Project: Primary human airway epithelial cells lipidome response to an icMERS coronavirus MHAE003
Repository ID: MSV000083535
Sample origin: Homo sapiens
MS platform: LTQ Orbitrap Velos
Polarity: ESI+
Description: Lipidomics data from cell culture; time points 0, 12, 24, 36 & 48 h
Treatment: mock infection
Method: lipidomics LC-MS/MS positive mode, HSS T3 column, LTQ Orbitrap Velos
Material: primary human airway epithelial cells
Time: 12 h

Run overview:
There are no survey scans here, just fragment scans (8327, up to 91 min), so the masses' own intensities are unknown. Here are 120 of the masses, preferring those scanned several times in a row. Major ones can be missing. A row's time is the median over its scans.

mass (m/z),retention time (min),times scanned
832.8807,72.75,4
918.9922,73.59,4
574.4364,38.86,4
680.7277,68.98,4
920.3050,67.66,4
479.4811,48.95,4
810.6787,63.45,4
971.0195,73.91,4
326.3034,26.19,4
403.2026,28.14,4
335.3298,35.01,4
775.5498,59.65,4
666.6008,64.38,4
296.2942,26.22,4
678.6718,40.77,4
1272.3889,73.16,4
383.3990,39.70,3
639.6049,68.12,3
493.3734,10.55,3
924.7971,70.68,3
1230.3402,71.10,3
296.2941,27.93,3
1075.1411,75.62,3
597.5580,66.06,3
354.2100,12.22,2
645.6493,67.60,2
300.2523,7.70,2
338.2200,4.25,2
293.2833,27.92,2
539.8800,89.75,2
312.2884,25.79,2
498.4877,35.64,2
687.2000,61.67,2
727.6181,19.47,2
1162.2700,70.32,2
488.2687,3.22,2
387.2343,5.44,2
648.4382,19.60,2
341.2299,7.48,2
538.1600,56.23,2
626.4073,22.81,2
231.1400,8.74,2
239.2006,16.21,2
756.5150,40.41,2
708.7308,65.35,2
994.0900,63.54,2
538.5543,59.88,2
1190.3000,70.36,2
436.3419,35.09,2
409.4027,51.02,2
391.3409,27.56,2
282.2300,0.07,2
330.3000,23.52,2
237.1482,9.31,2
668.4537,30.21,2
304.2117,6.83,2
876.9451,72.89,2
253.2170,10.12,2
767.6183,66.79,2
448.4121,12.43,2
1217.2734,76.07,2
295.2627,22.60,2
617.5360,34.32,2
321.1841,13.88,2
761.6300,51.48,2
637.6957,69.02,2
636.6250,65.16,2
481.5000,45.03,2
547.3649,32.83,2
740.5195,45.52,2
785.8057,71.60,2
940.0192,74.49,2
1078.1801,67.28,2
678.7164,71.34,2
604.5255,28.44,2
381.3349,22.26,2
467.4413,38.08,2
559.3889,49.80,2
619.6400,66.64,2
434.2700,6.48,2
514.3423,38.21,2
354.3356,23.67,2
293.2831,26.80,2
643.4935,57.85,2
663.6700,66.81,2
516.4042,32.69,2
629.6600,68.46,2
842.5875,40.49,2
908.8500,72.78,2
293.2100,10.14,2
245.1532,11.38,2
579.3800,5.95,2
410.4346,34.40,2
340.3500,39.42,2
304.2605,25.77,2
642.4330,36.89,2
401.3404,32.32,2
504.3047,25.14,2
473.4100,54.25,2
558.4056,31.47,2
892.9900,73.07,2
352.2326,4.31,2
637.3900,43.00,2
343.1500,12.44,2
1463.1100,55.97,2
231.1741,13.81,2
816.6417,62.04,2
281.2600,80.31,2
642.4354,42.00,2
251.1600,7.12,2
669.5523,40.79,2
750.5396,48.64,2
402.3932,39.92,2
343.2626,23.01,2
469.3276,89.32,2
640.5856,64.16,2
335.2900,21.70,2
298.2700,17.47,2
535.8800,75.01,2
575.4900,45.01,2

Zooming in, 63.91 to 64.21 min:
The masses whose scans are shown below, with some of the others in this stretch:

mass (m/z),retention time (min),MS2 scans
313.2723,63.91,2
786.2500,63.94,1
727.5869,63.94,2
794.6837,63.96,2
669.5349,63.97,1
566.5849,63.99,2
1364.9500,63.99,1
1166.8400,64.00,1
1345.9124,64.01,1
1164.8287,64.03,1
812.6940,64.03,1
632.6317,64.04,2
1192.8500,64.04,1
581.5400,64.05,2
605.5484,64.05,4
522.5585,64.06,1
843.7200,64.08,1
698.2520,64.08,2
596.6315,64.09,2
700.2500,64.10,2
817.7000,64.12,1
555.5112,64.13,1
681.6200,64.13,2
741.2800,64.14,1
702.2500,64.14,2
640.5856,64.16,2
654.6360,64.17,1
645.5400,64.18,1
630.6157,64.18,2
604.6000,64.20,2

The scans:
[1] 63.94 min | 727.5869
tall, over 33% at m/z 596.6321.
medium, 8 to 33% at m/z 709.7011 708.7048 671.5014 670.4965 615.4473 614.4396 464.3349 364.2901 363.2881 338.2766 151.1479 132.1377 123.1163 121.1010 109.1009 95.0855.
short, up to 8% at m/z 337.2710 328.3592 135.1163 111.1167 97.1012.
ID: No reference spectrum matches. No confident formula. Fragments with one fitting formula: 151.1479 C11H19+, 135.1163 C10H15+, 132.1377 C7H18NO+, 123.1163 C9H15+, 121.1010 C9H13+, 111.1167 C8H15+, 109.1009 C8H13+, 97.1012 C7H13+, 95.0855 C7H11+.

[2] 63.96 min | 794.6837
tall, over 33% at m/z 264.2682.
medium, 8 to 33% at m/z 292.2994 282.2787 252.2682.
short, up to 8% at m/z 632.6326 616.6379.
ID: Ion C48H92NO7+, likely [M+H-H2O]+ of C48H93NO8; structure open. Confidence 0.98. Likely class: Sphingolipids.
Peak assignments:
- 616.6379 C42H82NO+
- 292.2994 C20H38N+
- 282.2787 C18H36NO+
- 264.2682 C18H34N+
- 252.2682 C17H34N+

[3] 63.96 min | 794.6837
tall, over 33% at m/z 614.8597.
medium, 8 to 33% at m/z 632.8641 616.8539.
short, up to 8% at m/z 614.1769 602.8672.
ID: Composition C48H92NO7+; not identified further. A better scan would help confirm this. Much of the strong signal is not assigned to this ion.

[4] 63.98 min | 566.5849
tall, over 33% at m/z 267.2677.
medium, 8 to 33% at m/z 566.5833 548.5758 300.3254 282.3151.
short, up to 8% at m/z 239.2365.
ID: Ion C37H76NO2+, likely [M+H]+ of C37H75NO2; structure open. Confidence 0.91.
Peak assignments:
- 566.5833 C37H76NO2+ precursor
- 548.5758 C37H74NO+
- 300.3254 C19H42NO+
- 282.3151 C19H40N+
- 267.2677 C18H35O+

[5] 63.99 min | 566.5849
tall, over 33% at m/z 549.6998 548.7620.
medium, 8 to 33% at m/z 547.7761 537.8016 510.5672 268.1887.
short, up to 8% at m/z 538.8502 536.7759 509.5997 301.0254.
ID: Best ion formula, uncertain: C37H76NO2+. Much of the strong signal is not assigned to this ion.

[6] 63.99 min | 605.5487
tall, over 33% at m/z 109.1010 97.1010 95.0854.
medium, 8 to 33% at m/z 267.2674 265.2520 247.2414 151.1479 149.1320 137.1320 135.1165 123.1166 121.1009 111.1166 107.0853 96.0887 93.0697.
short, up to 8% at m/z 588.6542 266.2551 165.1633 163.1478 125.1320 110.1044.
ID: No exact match. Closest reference: DG 34:1 ([M+H-H2O]+ 577.5190), shifted by +28.0313 (+C2H4). That gives C39H73O4+. The scaffold is a hypothesis.
Peak assignments:
- 267.2674 C18H35O+
- 265.2520 C18H33O+
- 247.2414 C18H31+
- 165.1633 C12H21+
- 163.1478 C12H19+
- 151.1479 C11H19+
- 149.1320 C11H17+
- 137.1320 C10H17+
- 135.1165 C10H15+
- 125.1320 C9H17+
- 123.1166 C9H15+
- 121.1009 C9H13+
- 111.1166 C8H15+
- 109.1010 C8H13+
- 107.0853 C8H11+
- 97.1010 C7H13+
- 95.0854 C7H11+
- 93.0697 C7H9+

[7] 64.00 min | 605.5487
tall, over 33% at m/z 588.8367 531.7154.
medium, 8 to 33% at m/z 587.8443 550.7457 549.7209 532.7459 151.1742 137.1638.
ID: Composition C39H73O4+; not identified further. A better scan would help confirm this.

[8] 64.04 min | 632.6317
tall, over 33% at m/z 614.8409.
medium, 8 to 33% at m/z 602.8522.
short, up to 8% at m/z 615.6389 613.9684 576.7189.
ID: Composition C42H82NO2+; not identified further. A better scan would help confirm this. Much of the strong signal is not assigned to this ion.

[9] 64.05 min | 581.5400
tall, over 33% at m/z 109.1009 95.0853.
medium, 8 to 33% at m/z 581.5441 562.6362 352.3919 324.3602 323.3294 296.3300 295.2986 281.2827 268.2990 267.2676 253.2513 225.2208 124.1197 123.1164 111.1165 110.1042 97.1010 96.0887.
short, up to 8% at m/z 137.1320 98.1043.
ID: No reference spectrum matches. Tentative formulas, best first: C39H69N2O+, score 0.10. Fragments with one fitting formula: 137.1320 C10H17+, 123.1164 C9H15+, 111.1165 C8H15+, 109.1009 C8H13+, 97.1010 C7H13+, 95.0853 C7H11+.

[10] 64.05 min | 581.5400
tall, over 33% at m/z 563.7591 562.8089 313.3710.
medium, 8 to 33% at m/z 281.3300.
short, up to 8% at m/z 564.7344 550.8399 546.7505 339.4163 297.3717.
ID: Likely inorganic or metal-containing ion. Confidence 0.65.

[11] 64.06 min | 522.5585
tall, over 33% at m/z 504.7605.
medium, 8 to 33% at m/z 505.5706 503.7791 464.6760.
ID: Best ion formula, uncertain: C35H72NO+. A better scan would help confirm this.

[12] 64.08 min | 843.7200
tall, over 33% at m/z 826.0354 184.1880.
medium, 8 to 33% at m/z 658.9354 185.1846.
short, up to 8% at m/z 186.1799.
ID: Best ion formula, uncertain: C49H98N2O6P+. What was isolated is the M+2 isotope of that ion.

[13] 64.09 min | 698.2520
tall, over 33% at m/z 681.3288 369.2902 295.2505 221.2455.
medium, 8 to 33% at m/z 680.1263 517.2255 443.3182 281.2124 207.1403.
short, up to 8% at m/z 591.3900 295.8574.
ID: Likely siloxane background ion. A better scan would help confirm this. Confidence 0.93.

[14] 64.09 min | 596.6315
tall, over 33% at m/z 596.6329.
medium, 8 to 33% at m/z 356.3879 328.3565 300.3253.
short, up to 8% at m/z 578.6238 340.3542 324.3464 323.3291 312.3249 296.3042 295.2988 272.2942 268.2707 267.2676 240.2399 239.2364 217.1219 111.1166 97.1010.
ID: Best ion formula, uncertain: C39H82NO2+. A better scan would help confirm this. Confidence 0.81.
Peak assignments:
- 596.6329 C39H82NO2+ precursor
- 578.6238 C39H80NO+
- 356.3879 C23H50NO+
- 328.3565 C21H46NO+
- 323.3291 C22H43O+
- 300.3253 C19H42NO+
- 295.2988 C20H39O+
- 272.2942 C17H38NO+
- 267.2676 C18H35O+
- 239.2364 C16H31O+
- 111.1166 C8H15+
- 97.1010 C7H13+

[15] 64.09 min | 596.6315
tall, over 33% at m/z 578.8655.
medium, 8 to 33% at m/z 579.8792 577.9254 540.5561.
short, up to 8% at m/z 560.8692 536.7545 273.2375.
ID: Best ion formula, uncertain: C39H82NO2+. A better scan would help confirm this.

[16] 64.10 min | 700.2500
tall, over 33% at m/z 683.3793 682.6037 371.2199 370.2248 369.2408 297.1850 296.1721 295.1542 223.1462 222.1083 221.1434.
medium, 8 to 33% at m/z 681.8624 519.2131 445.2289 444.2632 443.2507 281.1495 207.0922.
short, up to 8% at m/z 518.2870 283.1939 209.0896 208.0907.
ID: Likely siloxane background ion. A better scan would help confirm this. Confidence 0.93.

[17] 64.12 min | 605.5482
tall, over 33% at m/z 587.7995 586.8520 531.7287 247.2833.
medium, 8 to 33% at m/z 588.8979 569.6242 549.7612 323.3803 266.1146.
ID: Composition C39H73O4+; not identified further. A better scan would help confirm this.

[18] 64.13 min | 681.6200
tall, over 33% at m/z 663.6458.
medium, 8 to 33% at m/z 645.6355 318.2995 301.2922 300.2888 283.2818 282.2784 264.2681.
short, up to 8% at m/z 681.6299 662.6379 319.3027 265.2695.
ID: Likely inorganic or metal-containing ion. A better scan would help confirm this. Confidence 0.75.

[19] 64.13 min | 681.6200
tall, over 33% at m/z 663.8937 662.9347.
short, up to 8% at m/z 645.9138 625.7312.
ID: Likely inorganic or metal-containing ion. Confidence 0.65.

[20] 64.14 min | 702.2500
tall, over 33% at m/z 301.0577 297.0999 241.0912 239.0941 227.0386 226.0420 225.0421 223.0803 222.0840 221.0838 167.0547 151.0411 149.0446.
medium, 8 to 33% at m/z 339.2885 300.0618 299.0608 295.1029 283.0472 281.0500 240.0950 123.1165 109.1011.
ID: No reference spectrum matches. No confident formula. Fragments with one fitting formula: 123.1165 C9H15+, 109.1011 C8H13+.

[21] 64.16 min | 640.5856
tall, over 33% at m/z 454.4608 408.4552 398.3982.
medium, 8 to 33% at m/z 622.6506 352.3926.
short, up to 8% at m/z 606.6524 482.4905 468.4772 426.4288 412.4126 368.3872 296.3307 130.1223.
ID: Composition C39H78NO5+; not identified further. Confidence 0.99.
Peak assignments:
- 468.4772 C30H62NO2+
- 454.4608 C29H60NO2+
- 426.4288 C27H56NO2+
- 412.4126 C26H54NO2+
- 408.4552 C28H58N+
- 398.3982 C25H52NO2+
- 352.3926 C24H50N+
- 296.3307 C20H42N+

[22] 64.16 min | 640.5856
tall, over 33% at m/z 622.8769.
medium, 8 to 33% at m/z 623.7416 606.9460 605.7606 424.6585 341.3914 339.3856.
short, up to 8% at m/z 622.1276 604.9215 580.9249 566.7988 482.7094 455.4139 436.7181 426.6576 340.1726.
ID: Best ion formula, uncertain: C39H78NO5+. Much of the strong signal is not assigned to this ion.

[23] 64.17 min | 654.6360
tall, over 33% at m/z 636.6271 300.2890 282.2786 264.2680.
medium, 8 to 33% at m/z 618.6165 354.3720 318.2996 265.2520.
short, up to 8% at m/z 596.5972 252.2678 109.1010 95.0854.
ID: Likely the lipid Cer 41:0;O3 (C41H83NO4, [M+H]+). Confidence 0.78.
Peak assignments:
- 636.6271 C41H82NO3+
- 618.6165 C41H80NO2+
- 596.5972 C38H78NO3+
- 354.3720 C23H48NO+
- 318.2996 C18H40NO3+
- 300.2890 C18H38NO2+
- 282.2786 C18H36NO+
- 265.2520 C18H33O+
- 264.2680 C18H34N+
- 252.2678 C17H34N+
- 95.0854 C7H11+

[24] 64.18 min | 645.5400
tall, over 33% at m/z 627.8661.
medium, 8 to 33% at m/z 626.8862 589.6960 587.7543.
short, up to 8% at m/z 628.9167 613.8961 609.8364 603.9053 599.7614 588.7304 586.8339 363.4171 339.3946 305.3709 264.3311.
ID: Composition C39H74NaO5+; not identified further. Another ion of the same compound would help confirm this.

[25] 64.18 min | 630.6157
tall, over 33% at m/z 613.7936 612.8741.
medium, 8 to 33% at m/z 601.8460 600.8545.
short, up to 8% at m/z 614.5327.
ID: Composition C42H80NO2+; not identified further. A better scan would help confirm this. Much of the strong signal is not assigned to this ion.

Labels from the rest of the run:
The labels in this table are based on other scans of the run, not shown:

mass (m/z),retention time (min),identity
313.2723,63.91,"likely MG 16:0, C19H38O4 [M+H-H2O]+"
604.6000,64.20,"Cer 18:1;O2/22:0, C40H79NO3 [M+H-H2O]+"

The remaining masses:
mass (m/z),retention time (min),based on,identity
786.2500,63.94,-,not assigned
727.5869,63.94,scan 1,not assigned
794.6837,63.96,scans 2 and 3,probably C48H93NO8 [M+H-H2O]+
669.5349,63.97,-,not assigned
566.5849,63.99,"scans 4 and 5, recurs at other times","probably C37H75NO2 [M+H]+ (perhaps background, or a peak's tail)"
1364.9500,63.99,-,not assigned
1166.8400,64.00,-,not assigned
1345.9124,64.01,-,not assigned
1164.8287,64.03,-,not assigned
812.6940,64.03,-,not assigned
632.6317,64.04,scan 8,probably C42H82NO2+ (the spectrum may be mixed)
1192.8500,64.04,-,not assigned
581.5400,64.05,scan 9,not assigned
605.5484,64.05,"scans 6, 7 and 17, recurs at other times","C39H73O4+ (perhaps background, or a peak's tail)"
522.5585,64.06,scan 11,tentatively C35H72NO+
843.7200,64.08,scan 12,perhaps an isotope peak of C49H98N2O6P+
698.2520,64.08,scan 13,probably a siloxane background ion
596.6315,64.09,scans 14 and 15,tentatively C39H82NO2+
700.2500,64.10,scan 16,probably a siloxane background ion
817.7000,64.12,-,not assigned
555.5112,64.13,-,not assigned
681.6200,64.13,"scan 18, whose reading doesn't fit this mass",not assigned
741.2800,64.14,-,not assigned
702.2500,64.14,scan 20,not assigned
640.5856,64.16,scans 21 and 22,C39H78NO5+
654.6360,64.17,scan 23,"likely Cer 41:0;O3, C41H83NO4 [M+H]+"
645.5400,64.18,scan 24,probably C39H74NaO5+
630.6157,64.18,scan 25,probably C42H80NO2+ (the spectrum may be mixed)